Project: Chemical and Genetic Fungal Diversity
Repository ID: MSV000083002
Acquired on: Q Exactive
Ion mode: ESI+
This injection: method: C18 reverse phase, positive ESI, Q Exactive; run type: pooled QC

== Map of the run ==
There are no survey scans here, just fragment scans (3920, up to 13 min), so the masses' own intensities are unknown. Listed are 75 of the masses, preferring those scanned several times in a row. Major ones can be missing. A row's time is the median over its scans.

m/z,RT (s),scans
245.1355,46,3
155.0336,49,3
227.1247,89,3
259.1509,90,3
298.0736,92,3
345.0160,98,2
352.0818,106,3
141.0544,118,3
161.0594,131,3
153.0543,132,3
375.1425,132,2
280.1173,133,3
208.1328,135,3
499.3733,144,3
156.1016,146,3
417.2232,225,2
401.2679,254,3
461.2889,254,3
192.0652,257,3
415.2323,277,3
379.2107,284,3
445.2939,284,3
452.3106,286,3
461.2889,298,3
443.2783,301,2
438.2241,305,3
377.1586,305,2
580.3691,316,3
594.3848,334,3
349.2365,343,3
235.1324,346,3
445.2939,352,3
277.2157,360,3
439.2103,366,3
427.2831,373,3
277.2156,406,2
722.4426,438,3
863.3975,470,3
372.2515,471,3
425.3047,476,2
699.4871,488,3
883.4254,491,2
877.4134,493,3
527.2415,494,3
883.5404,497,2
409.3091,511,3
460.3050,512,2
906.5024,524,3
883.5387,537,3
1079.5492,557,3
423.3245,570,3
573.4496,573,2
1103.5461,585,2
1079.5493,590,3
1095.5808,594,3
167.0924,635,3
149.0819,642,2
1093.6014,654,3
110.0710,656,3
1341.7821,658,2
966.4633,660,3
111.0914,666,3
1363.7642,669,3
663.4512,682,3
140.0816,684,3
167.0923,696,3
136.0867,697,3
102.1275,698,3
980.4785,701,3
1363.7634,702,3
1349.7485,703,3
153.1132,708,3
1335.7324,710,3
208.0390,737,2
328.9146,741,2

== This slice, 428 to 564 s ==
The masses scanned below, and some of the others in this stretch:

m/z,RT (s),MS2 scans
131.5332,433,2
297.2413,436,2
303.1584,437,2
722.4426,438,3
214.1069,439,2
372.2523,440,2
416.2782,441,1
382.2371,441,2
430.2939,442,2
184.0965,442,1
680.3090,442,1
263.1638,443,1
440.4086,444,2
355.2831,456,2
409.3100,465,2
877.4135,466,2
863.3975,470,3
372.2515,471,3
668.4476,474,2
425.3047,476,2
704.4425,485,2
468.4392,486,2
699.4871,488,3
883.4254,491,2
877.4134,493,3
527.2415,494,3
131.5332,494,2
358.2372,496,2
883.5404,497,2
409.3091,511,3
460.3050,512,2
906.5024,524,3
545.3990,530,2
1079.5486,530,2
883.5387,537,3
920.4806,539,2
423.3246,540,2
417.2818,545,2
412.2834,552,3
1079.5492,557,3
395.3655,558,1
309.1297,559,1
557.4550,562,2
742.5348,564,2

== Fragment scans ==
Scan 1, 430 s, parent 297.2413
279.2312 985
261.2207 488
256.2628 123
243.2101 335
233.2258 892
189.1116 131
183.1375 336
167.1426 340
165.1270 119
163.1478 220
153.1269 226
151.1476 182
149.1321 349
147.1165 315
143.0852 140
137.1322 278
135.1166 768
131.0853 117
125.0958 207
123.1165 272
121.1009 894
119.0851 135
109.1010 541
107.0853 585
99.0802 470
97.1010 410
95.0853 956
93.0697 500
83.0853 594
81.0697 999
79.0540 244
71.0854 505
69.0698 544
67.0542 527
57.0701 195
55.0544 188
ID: Composition C18H33O3+; not identified further.
Peak formulas, by exact mass: 55.0544 C4H7+ | 57.0701 C4H9+ | 67.0542 C5H7+ | 69.0698 C5H9+ | 71.0854 C5H11+ | 79.0540 C6H7+ | 81.0697 C6H9+ | 83.0853 C6H11+ | 93.0697 C7H9+ | 95.0853 C7H11+ | 97.1010 C7H13+ | 99.0802 C6H11O+ | 107.0853 C8H11+ | 109.1010 C8H13+ | 119.0851 C9H11+ | 121.1009 C9H13+ | 123.1165 C9H15+ | 125.0958 C8H13O+ | 131.0853 C10H11+ | 135.1166 C10H15+ | 137.1322 C10H17+ | 143.0852 C11H11+ | 147.1165 C11H15+ | 149.1321 C11H17+ | 151.1476 C11H19+ | 153.1269 C10H17O+ | 163.1478 C12H19+ | 165.1270 C11H17O+ | 167.1426 C11H19O+ | 183.1375 C11H19O2+ | 233.2258 C17H29+ | 243.2101 C18H27+ | 261.2207 C18H29O+ | 279.2312 C18H31O2+

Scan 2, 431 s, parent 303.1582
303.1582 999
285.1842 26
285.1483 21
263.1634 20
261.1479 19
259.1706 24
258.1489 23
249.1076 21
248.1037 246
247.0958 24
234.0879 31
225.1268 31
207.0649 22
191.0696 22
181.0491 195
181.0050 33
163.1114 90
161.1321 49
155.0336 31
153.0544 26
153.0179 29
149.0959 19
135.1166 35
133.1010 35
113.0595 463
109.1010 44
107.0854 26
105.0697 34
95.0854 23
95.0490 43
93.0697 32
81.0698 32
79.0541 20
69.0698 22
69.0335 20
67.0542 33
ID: Composition C18H23O4+; not identified further.
Peak formulas, by exact mass: 67.0542 C5H7+ | 69.0335 C4H5O+ | 69.0698 C5H9+ | 79.0541 C6H7+ | 81.0698 C6H9+ | 93.0697 C7H9+ | 95.0490 C6H7O+ | 95.0854 C7H11+ | 105.0697 C8H9+ | 107.0854 C8H11+ | 109.1010 C8H13+ | 113.0595 C6H9O2+ | 133.1010 C10H13+ | 135.1166 C10H15+ | 149.0959 C10H13O+ | 153.0179 C7H5O4+ | 153.0544 C8H9O3+ | 155.0336 C7H7O4+ | 161.1321 C12H17+ | 163.1114 C11H15O+ | 181.0491 C9H9O4+ | 191.0696 C11H11O3+ | 207.0649 C11H11O4+ | 225.1268 C16H17O+ | 247.0958 C14H15O4+ | 248.1037 C14H16O4+• | 261.1479 C16H21O3+ | 285.1483 C18H21O3+ | 303.1582 C18H23O4+ precursor

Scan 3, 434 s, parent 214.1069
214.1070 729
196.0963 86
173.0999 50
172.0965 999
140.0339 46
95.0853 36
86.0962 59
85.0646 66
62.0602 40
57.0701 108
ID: Composition C10H16NO4+; not identified further.
Peak formulas, by exact mass: 57.0701 C4H9+ | 85.0646 C5H9O+ | 86.0962 C5H12N+ | 140.0339 C6H6NO3+ | 172.0965 C8H14NO3+ | 196.0963 C10H14NO3+ | 214.1070 C10H16NO4+ precursor

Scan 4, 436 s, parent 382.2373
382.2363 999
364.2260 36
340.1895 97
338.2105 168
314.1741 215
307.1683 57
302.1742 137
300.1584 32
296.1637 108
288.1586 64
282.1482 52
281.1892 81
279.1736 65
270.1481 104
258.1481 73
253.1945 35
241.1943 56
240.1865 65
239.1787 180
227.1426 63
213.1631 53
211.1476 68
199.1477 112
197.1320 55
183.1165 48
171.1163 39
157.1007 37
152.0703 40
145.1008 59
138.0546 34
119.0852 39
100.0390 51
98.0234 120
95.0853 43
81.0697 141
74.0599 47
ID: Composition C24H32NO3+; not identified further.
Peak formulas, by exact mass: 74.0599 C3H8NO+ | 81.0697 C6H9+ | 95.0853 C7H11+ | 98.0234 C4H4NO2+ | 100.0390 C4H6NO2+ | 119.0852 C9H11+ | 138.0546 C7H8NO2+ | 145.1008 C11H13+ | 152.0703 C8H10NO2+ | 157.1007 C12H13+ | 171.1163 C13H15+ | 183.1165 C14H15+ | 197.1320 C15H17+ | 199.1477 C15H19+ | 211.1476 C16H19+ | 213.1631 C16H21+ | 227.1426 C16H19O+ | 239.1787 C18H23+ | 240.1865 C18H24+• | 241.1943 C18H25+ | 253.1945 C19H25+ | 258.1481 C16H20NO2+ | 270.1481 C17H20NO2+ | 279.1736 C20H23O+ | 281.1892 C20H25O+ | 282.1482 C18H20NO2+ | 288.1586 C17H22NO3+ | 296.1637 C19H22NO2+ | 300.1584 C18H22NO3+ | 302.1742 C18H24NO3+ | 307.1683 C21H23O2+ | 314.1741 C19H24NO3+ | 338.2105 C22H28NO2+ | 340.1895 C21H26NO3+ | 364.2260 C24H30NO2+ | 382.2363 C24H32NO3+ precursor

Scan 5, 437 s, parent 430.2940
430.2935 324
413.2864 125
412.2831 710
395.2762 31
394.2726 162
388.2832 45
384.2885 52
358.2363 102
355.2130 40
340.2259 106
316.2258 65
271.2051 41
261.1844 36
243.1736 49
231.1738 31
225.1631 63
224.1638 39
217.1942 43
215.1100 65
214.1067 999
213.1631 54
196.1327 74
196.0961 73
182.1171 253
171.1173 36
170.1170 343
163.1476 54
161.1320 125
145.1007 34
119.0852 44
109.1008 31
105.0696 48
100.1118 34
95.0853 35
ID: [M+H]+ of C26H39NO4; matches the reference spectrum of n1(C)c(O)c(C(=O)C2C3C(C)CC(C)CC3C=CC2C2(C)OC2C)c(O)c1C(C)CC.
Peak formulas, by exact mass: 95.0853 C7H11+ | 100.1118 C6H14N+ | 105.0696 C8H9+ | 109.1008 C8H13+ | 119.0852 C9H11+ | 145.1007 C11H13+ | 161.1320 C12H17+ | 163.1476 C12H19+ | 170.1170 C9H16NO2+ | 171.1173 C13H15+ | 182.1171 C10H16NO2+ | 196.0961 C10H14NO3+ | 196.1327 C11H18NO2+ | 213.1631 C16H21+ | 214.1067 C10H16NO4+ | 217.1942 C16H25+ | 224.1638 C13H22NO2+ | 225.1631 C17H21+ | 231.1738 C16H23O+ | 243.1736 C17H23O+ | 261.1844 C17H25O2+ | 316.2258 C20H30NO2+ | 340.2259 C22H30NO2+ | 358.2363 C22H32NO3+ | 384.2885 C25H38NO2+ | 388.2832 C24H38NO3+ | 394.2726 C26H36NO2+ | 412.2831 C26H38NO3+ | 430.2935 C26H40NO4+ precursor

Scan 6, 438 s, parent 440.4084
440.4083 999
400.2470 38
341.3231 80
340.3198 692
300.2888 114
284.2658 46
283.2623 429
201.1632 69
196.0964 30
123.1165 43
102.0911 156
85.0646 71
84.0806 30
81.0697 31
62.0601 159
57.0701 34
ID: Likely formula C27H53NO3 ([M+H]+, ion C27H54NO3+). Class: Fatty Acyls.
Chance of each structure for C27H53NO3 [M+H]+: CCCCCCCCCCCCCCCC(=O)OCCN1C(C)(C)CC(O)CC1(C)C (in silico): 0.20 | something else: 0.80
Peak formulas, by exact mass: 57.0701 C4H9+ | 62.0601 C2H8NO+ | 81.0697 C6H9+ | 84.0806 C5H10N+ | 85.0646 C5H9O+ | 102.0911 C5H12NO+ | 123.1165 C9H15+ | 201.1632 C15H21+ | 283.2623 C18H35O2+ | 300.2888 C18H38NO2+ | 340.3198 C21H42NO2+ | 440.4083 C27H54NO3+ precursor

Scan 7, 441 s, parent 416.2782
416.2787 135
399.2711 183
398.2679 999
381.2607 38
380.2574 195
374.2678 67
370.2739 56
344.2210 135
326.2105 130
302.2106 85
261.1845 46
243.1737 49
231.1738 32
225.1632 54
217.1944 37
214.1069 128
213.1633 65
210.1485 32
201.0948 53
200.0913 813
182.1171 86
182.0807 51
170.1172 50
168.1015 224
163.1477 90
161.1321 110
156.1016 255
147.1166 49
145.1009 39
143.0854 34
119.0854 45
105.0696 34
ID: Level 3: related to the [M+H]+ ion of a known compound, CCC(C)c1c(O)c(C(=O)C2C3C(C)CC(C)CC3C=CC2C2(C)OC2C)c(O)n1C, with -CH2 (-14.0157 Da). Formula C25H37NO4, [M+H]+. Probably one CH2 fewer (demethylated form or lower homolog); the site is not known. Treat the relationship as a lead only.
Peak formulas, by exact mass: 105.0696 C8H9+ | 119.0854 C9H11+ | 143.0854 C11H11+ | 145.1009 C11H13+ | 147.1166 C11H15+ | 156.1016 C8H14NO2+ | 161.1321 C12H17+ | 163.1477 C12H19+ | 168.1015 C9H14NO2+ | 170.1172 C9H16NO2+ | 182.0807 C9H12NO3+ | 182.1171 C10H16NO2+ | 200.0913 C9H14NO4+ | 210.1485 C12H20NO2+ | 213.1633 C16H21+ | 214.1069 C10H16NO4+ | 217.1944 C16H25+ | 225.1632 C17H21+ | 231.1738 C16H23O+ | 243.1737 C17H23O+ | 261.1845 C17H25O2+ | 302.2106 C19H28NO2+ | 326.2105 C21H28NO2+ | 344.2210 C21H30NO3+ | 370.2739 C24H36NO2+ | 374.2678 C23H36NO3+ | 380.2574 C25H34NO2+ | 398.2679 C25H36NO3+ | 416.2787 C25H38NO4+ precursor

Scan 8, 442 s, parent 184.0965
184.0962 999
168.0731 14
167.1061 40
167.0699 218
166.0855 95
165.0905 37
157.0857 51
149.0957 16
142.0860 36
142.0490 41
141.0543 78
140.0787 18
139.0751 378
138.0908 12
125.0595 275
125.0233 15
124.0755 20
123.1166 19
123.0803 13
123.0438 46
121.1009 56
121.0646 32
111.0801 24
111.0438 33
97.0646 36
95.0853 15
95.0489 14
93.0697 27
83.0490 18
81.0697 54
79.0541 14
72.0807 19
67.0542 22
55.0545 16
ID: Composition C9H14NO3+; not identified further.
Peak formulas, by exact mass: 55.0545 C4H7+ | 67.0542 C5H7+ | 72.0807 C4H10N+ | 81.0697 C6H9+ | 83.0490 C5H7O+ | 93.0697 C7H9+ | 97.0646 C6H9O+ | 111.0438 C6H7O2+ | 111.0801 C7H11O+ | 121.0646 C8H9O+ | 123.0438 C7H7O2+ | 124.0755 C7H10NO+ | 125.0233 C6H5O3+ | 125.0595 C7H9O2+ | 139.0751 C8H11O2+ | 141.0543 C7H9O3+ | 142.0490 C6H8NO3+ | 142.0860 C7H12NO2+ | 157.0857 C8H13O3+ | 166.0855 C9H12NO2+ | 167.0699 C9H11O3+ | 184.0962 C9H14NO3+ precursor

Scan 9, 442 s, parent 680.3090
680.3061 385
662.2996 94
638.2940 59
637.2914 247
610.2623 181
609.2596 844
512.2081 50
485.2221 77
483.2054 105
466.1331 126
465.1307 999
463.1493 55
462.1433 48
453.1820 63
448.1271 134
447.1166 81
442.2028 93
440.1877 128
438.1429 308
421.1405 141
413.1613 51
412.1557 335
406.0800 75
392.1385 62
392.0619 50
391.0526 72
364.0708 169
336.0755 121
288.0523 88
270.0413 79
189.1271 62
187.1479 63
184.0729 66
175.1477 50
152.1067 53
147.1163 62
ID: Formula only (level 4): ion C33H40F2N9O5+; adduct uncertain.
Peak formulas, by exact mass: 147.1163 C11H15+ | 152.1067 C9H14NO+ | 175.1477 C13H19+ | 189.1271 C13H17O+ | 465.1307 C22H18FN6O5+ | 662.2996 C33H38F2N9O4+ | 680.3061 C33H40F2N9O5+ precursor

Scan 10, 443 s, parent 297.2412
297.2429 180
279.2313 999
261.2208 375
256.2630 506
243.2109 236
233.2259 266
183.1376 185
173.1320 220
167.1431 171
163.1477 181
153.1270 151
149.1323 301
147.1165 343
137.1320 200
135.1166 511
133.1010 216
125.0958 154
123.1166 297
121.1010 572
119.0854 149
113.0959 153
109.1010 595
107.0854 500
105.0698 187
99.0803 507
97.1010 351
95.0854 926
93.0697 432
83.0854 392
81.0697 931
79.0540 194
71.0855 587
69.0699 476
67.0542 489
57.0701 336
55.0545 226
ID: Composition C18H33O3+; not identified further.
Peak formulas, by exact mass: 55.0545 C4H7+ | 57.0701 C4H9+ | 67.0542 C5H7+ | 69.0699 C5H9+ | 71.0855 C5H11+ | 79.0540 C6H7+ | 81.0697 C6H9+ | 83.0854 C6H11+ | 93.0697 C7H9+ | 95.0854 C7H11+ | 97.1010 C7H13+ | 99.0803 C6H11O+ | 105.0698 C8H9+ | 107.0854 C8H11+ | 109.1010 C8H13+ | 113.0959 C7H13O+ | 119.0854 C9H11+ | 121.1010 C9H13+ | 123.1166 C9H15+ | 125.0958 C8H13O+ | 133.1010 C10H13+ | 135.1166 C10H15+ | 137.1320 C10H17+ | 147.1165 C11H15+ | 149.1323 C11H17+ | 153.1270 C10H17O+ | 163.1477 C12H19+ | 167.1431 C11H19O+ | 183.1376 C11H19O2+ | 233.2259 C17H29+ | 243.2109 C18H27+ | 261.2208 C18H29O+ | 279.2313 C18H31O2+ | 297.2429 C18H33O3+ precursor

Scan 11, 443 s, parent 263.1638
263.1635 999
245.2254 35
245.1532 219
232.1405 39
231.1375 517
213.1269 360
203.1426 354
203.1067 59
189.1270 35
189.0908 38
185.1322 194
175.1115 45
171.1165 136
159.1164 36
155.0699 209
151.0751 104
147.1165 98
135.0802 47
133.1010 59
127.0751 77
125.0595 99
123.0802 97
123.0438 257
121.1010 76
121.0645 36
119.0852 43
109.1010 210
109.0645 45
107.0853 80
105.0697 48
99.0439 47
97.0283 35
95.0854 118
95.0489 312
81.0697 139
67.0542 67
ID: Likely formula C16H22O3 ([M+H]+, ion C16H23O3+).
Peak formulas, by exact mass: 67.0542 C5H7+ | 81.0697 C6H9+ | 95.0489 C6H7O+ | 95.0854 C7H11+ | 97.0283 C5H5O2+ | 99.0439 C5H7O2+ | 105.0697 C8H9+ | 107.0853 C8H11+ | 109.0645 C7H9O+ | 109.1010 C8H13+ | 119.0852 C9H11+ | 121.0645 C8H9O+ | 121.1010 C9H13+ | 123.0438 C7H7O2+ | 123.0802 C8H11O+ | 125.0595 C7H9O2+ | 127.0751 C7H11O2+ | 133.1010 C10H13+ | 135.0802 C9H11O+ | 147.1165 C11H15+ | 151.0751 C9H11O2+ | 155.0699 C8H11O3+ | 159.1164 C12H15+ | 171.1165 C13H15+ | 175.1115 C12H15O+ | 185.1322 C14H17+ | 189.0908 C12H13O2+ | 189.1270 C13H17O+ | 203.1067 C13H15O2+ | 203.1426 C14H19O+ | 213.1269 C15H17O+ | 231.1375 C15H19O2+ | 245.1532 C16H21O2+ | 263.1635 C16H23O3+ precursor

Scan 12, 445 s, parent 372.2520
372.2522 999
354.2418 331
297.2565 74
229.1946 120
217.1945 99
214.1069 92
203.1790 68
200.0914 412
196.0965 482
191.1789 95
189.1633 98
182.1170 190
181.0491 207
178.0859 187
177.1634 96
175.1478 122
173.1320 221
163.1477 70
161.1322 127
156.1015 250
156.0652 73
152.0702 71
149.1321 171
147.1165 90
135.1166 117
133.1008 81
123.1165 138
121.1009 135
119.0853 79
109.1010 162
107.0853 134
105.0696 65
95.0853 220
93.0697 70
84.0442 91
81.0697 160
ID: Likely formula C23H33NO3 ([M+H]+, ion C23H34NO3+).
Peak formulas, by exact mass: 81.0697 C6H9+ | 84.0442 C4H6NO+ | 93.0697 C7H9+ | 95.0853 C7H11+ | 105.0696 C8H9+ | 107.0853 C8H11+ | 109.1010 C8H13+ | 119.0853 C9H11+ | 121.1009 C9H13+ | 123.1165 C9H15+ | 133.1008 C10H13+ | 135.1166 C10H15+ | 147.1165 C11H15+ | 149.1321 C11H17+ | 152.0702 C8H10NO2+ | 156.0652 C7H10NO3+ | 156.1015 C8H14NO2+ | 161.1322 C12H17+ | 163.1477 C12H19+ | 173.1320 C13H17+ | 175.1478 C13H19+ | 177.1634 C13H21+ | 178.0859 C10H12NO2+ | 182.1170 C10H16NO2+ | 189.1633 C14H21+ | 191.1789 C14H23+ | 196.0965 C10H14NO3+ | 203.1790 C15H23+ | 217.1945 C16H25+ | 229.1946 C17H25+ | 297.2565 C22H33+ | 354.2418 C23H32NO2+ | 372.2522 C23H34NO3+ precursor

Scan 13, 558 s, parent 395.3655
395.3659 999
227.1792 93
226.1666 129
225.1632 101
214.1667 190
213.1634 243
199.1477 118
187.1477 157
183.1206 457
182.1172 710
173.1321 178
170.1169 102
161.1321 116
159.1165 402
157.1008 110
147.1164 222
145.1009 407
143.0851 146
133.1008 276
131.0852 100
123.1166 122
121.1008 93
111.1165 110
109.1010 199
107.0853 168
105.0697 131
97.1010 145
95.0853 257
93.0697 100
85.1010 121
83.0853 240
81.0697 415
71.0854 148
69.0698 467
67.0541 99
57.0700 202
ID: Tentative composition C29H47+.
Chance of each structure for C29H50O2 [M+H-2H2O]+: CCC(CCC(C)C1CCC2C3CC=C4CC(O)CCC4(C)C3CC(O)C12C)C(C)C: 0.06 | Ikshusterol, CCC(CCC(C)C1CCC2C3C(O)C=C4CC(O)CCC4(C)C3CCC12C)C(C)C: 0.04 | something else: 0.90
Peak formulas, by exact mass: 57.0700 C4H9+ | 67.0541 C5H7+ | 69.0698 C5H9+ | 71.0854 C5H11+ | 81.0697 C6H9+ | 83.0853 C6H11+ | 85.1010 C6H13+ | 93.0697 C7H9+ | 95.0853 C7H11+ | 97.1010 C7H13+ | 105.0697 C8H9+ | 107.0853 C8H11+ | 109.1010 C8H13+ | 111.1165 C8H15+ | 121.1008 C9H13+ | 123.1166 C9H15+ | 131.0852 C10H11+ | 133.1008 C10H13+ | 143.0851 C11H11+ | 145.1009 C11H13+ | 147.1164 C11H15+ | 157.1008 C12H13+ | 159.1165 C12H15+ | 161.1321 C12H17+ | 173.1321 C13H17+ | 187.1477 C14H19+ | 199.1477 C15H19+ | 213.1634 C16H21+ | 225.1632 C17H21+ | 227.1792 C17H23+ | 395.3659 C29H47+ precursor

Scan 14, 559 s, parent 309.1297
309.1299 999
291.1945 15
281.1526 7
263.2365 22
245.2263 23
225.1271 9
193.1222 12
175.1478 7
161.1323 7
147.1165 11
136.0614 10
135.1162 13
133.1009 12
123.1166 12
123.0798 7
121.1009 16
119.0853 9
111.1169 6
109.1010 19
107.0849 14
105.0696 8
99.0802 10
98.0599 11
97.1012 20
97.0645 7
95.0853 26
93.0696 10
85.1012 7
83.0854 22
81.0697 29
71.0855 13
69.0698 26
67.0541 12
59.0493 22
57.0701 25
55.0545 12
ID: Likely formula C14H22O6 ([M+Na]+, ion C14H22NaO6+).
Peak formulas, by exact mass: 55.0545 C4H7+ | 57.0701 C4H9+ | 59.0493 C3H7O+ | 67.0541 C5H7+ | 69.0698 C5H9+ | 71.0855 C5H11+ | 81.0697 C6H9+ | 83.0854 C6H11+ | 85.1012 C6H13+ | 93.0696 C7H9+ | 95.0853 C7H11+ | 97.0645 C6H9O+ | 97.1012 C7H13+ | 99.0802 C6H11O+ | 105.0696 C8H9+ | 107.0849 C8H11+ | 109.1010 C8H13+ | 111.1169 C8H15+ | 119.0853 C9H11+ | 121.1009 C9H13+ | 123.0798 C8H11O+ | 123.1166 C9H15+ | 133.1009 C10H13+ | 135.1162 C10H15+ | 147.1165 C11H15+ | 161.1323 C12H17+ | 193.1222 C12H17O2+ | 309.1299 C14H22NaO6+ precursor

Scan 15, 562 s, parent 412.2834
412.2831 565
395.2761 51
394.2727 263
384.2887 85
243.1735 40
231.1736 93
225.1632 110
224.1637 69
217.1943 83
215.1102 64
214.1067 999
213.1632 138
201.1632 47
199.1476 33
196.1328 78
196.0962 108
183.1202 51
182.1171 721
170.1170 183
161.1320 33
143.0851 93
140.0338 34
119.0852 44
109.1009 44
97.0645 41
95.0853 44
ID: Composition C26H38NO3+; not identified further. Class: Prenol lipids.
Peak formulas, by exact mass: 95.0853 C7H11+ | 97.0645 C6H9O+ | 109.1009 C8H13+ | 119.0852 C9H11+ | 143.0851 C11H11+ | 170.1170 C9H16NO2+ | 182.1171 C10H16NO2+ | 196.0962 C10H14NO3+ | 196.1328 C11H18NO2+ | 201.1632 C15H21+ | 213.1632 C16H21+ | 217.1943 C16H25+ | 224.1637 C13H22NO2+ | 225.1632 C17H21+ | 231.1736 C16H23O+ | 384.2887 C25H38NO2+ | 394.2727 C26H36NO2+ | 412.2831 C26H38NO3+ precursor

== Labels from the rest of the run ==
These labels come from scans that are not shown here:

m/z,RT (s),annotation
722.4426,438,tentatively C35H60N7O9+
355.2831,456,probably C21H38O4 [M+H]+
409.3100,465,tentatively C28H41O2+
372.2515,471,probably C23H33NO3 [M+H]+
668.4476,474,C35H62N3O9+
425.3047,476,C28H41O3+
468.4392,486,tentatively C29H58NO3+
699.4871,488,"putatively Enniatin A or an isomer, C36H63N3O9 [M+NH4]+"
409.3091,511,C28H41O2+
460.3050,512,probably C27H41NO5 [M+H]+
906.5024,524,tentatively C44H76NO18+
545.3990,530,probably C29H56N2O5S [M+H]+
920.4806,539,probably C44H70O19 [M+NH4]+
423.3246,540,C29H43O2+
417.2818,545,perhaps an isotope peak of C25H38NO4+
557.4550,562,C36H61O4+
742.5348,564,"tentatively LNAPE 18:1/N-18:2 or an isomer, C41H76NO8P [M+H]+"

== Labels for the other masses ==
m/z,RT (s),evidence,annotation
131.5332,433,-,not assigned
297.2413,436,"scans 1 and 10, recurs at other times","C18H33O3+ (perhaps background, or a peak's tail)"
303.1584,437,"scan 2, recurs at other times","C18H23O4+ (perhaps background, or a peak's tail)"
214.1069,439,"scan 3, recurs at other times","C10H16NO4+ (perhaps background, or a peak's tail)"
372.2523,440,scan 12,probably C23H33NO3 [M+H]+
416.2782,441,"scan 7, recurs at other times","probably C25H37NO4 [M+H]+ (perhaps background, or a peak's tail)"
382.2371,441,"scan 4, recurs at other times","C24H32NO3+ (perhaps background, or a peak's tail)"
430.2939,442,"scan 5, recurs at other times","putatively CCC(C)c1c(O)c(C(=O)C2C3C(C)CC(C)CC3C=CC2C2(C)OC2C)c(O)n1C, C26H39NO4 [M+H]+ (perhaps background, or a peak's tail)"
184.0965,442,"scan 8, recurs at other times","C9H14NO3+ (perhaps background, or a peak's tail)"
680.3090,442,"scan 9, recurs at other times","C33H40F2N9O5+ (perhaps background, or a peak's tail)"
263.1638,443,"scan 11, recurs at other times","probably C16H22O3 [M+H]+ (perhaps background, or a peak's tail)"
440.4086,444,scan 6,probably C27H53NO3 [M+H]+
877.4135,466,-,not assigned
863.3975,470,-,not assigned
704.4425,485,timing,probably [M+Na]+ of the molecule that gives 699.4871 (putatively Enniatin A or an isomer)
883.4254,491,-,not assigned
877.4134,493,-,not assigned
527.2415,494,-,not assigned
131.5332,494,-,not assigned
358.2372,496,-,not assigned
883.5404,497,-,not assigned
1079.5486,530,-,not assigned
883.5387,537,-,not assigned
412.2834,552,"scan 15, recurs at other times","C26H38NO3+ (perhaps background, or a peak's tail)"
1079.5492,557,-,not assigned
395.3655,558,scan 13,tentatively C29H47+
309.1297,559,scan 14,probably C14H22O6 [M+Na]+

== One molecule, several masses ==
- At 488 s, 2 masses probably come from one molecule, putatively Enniatin A or an isomer (C36H63N3O9): 699.4871 [M+NH4]+ and 704.4425 [M+Na]+.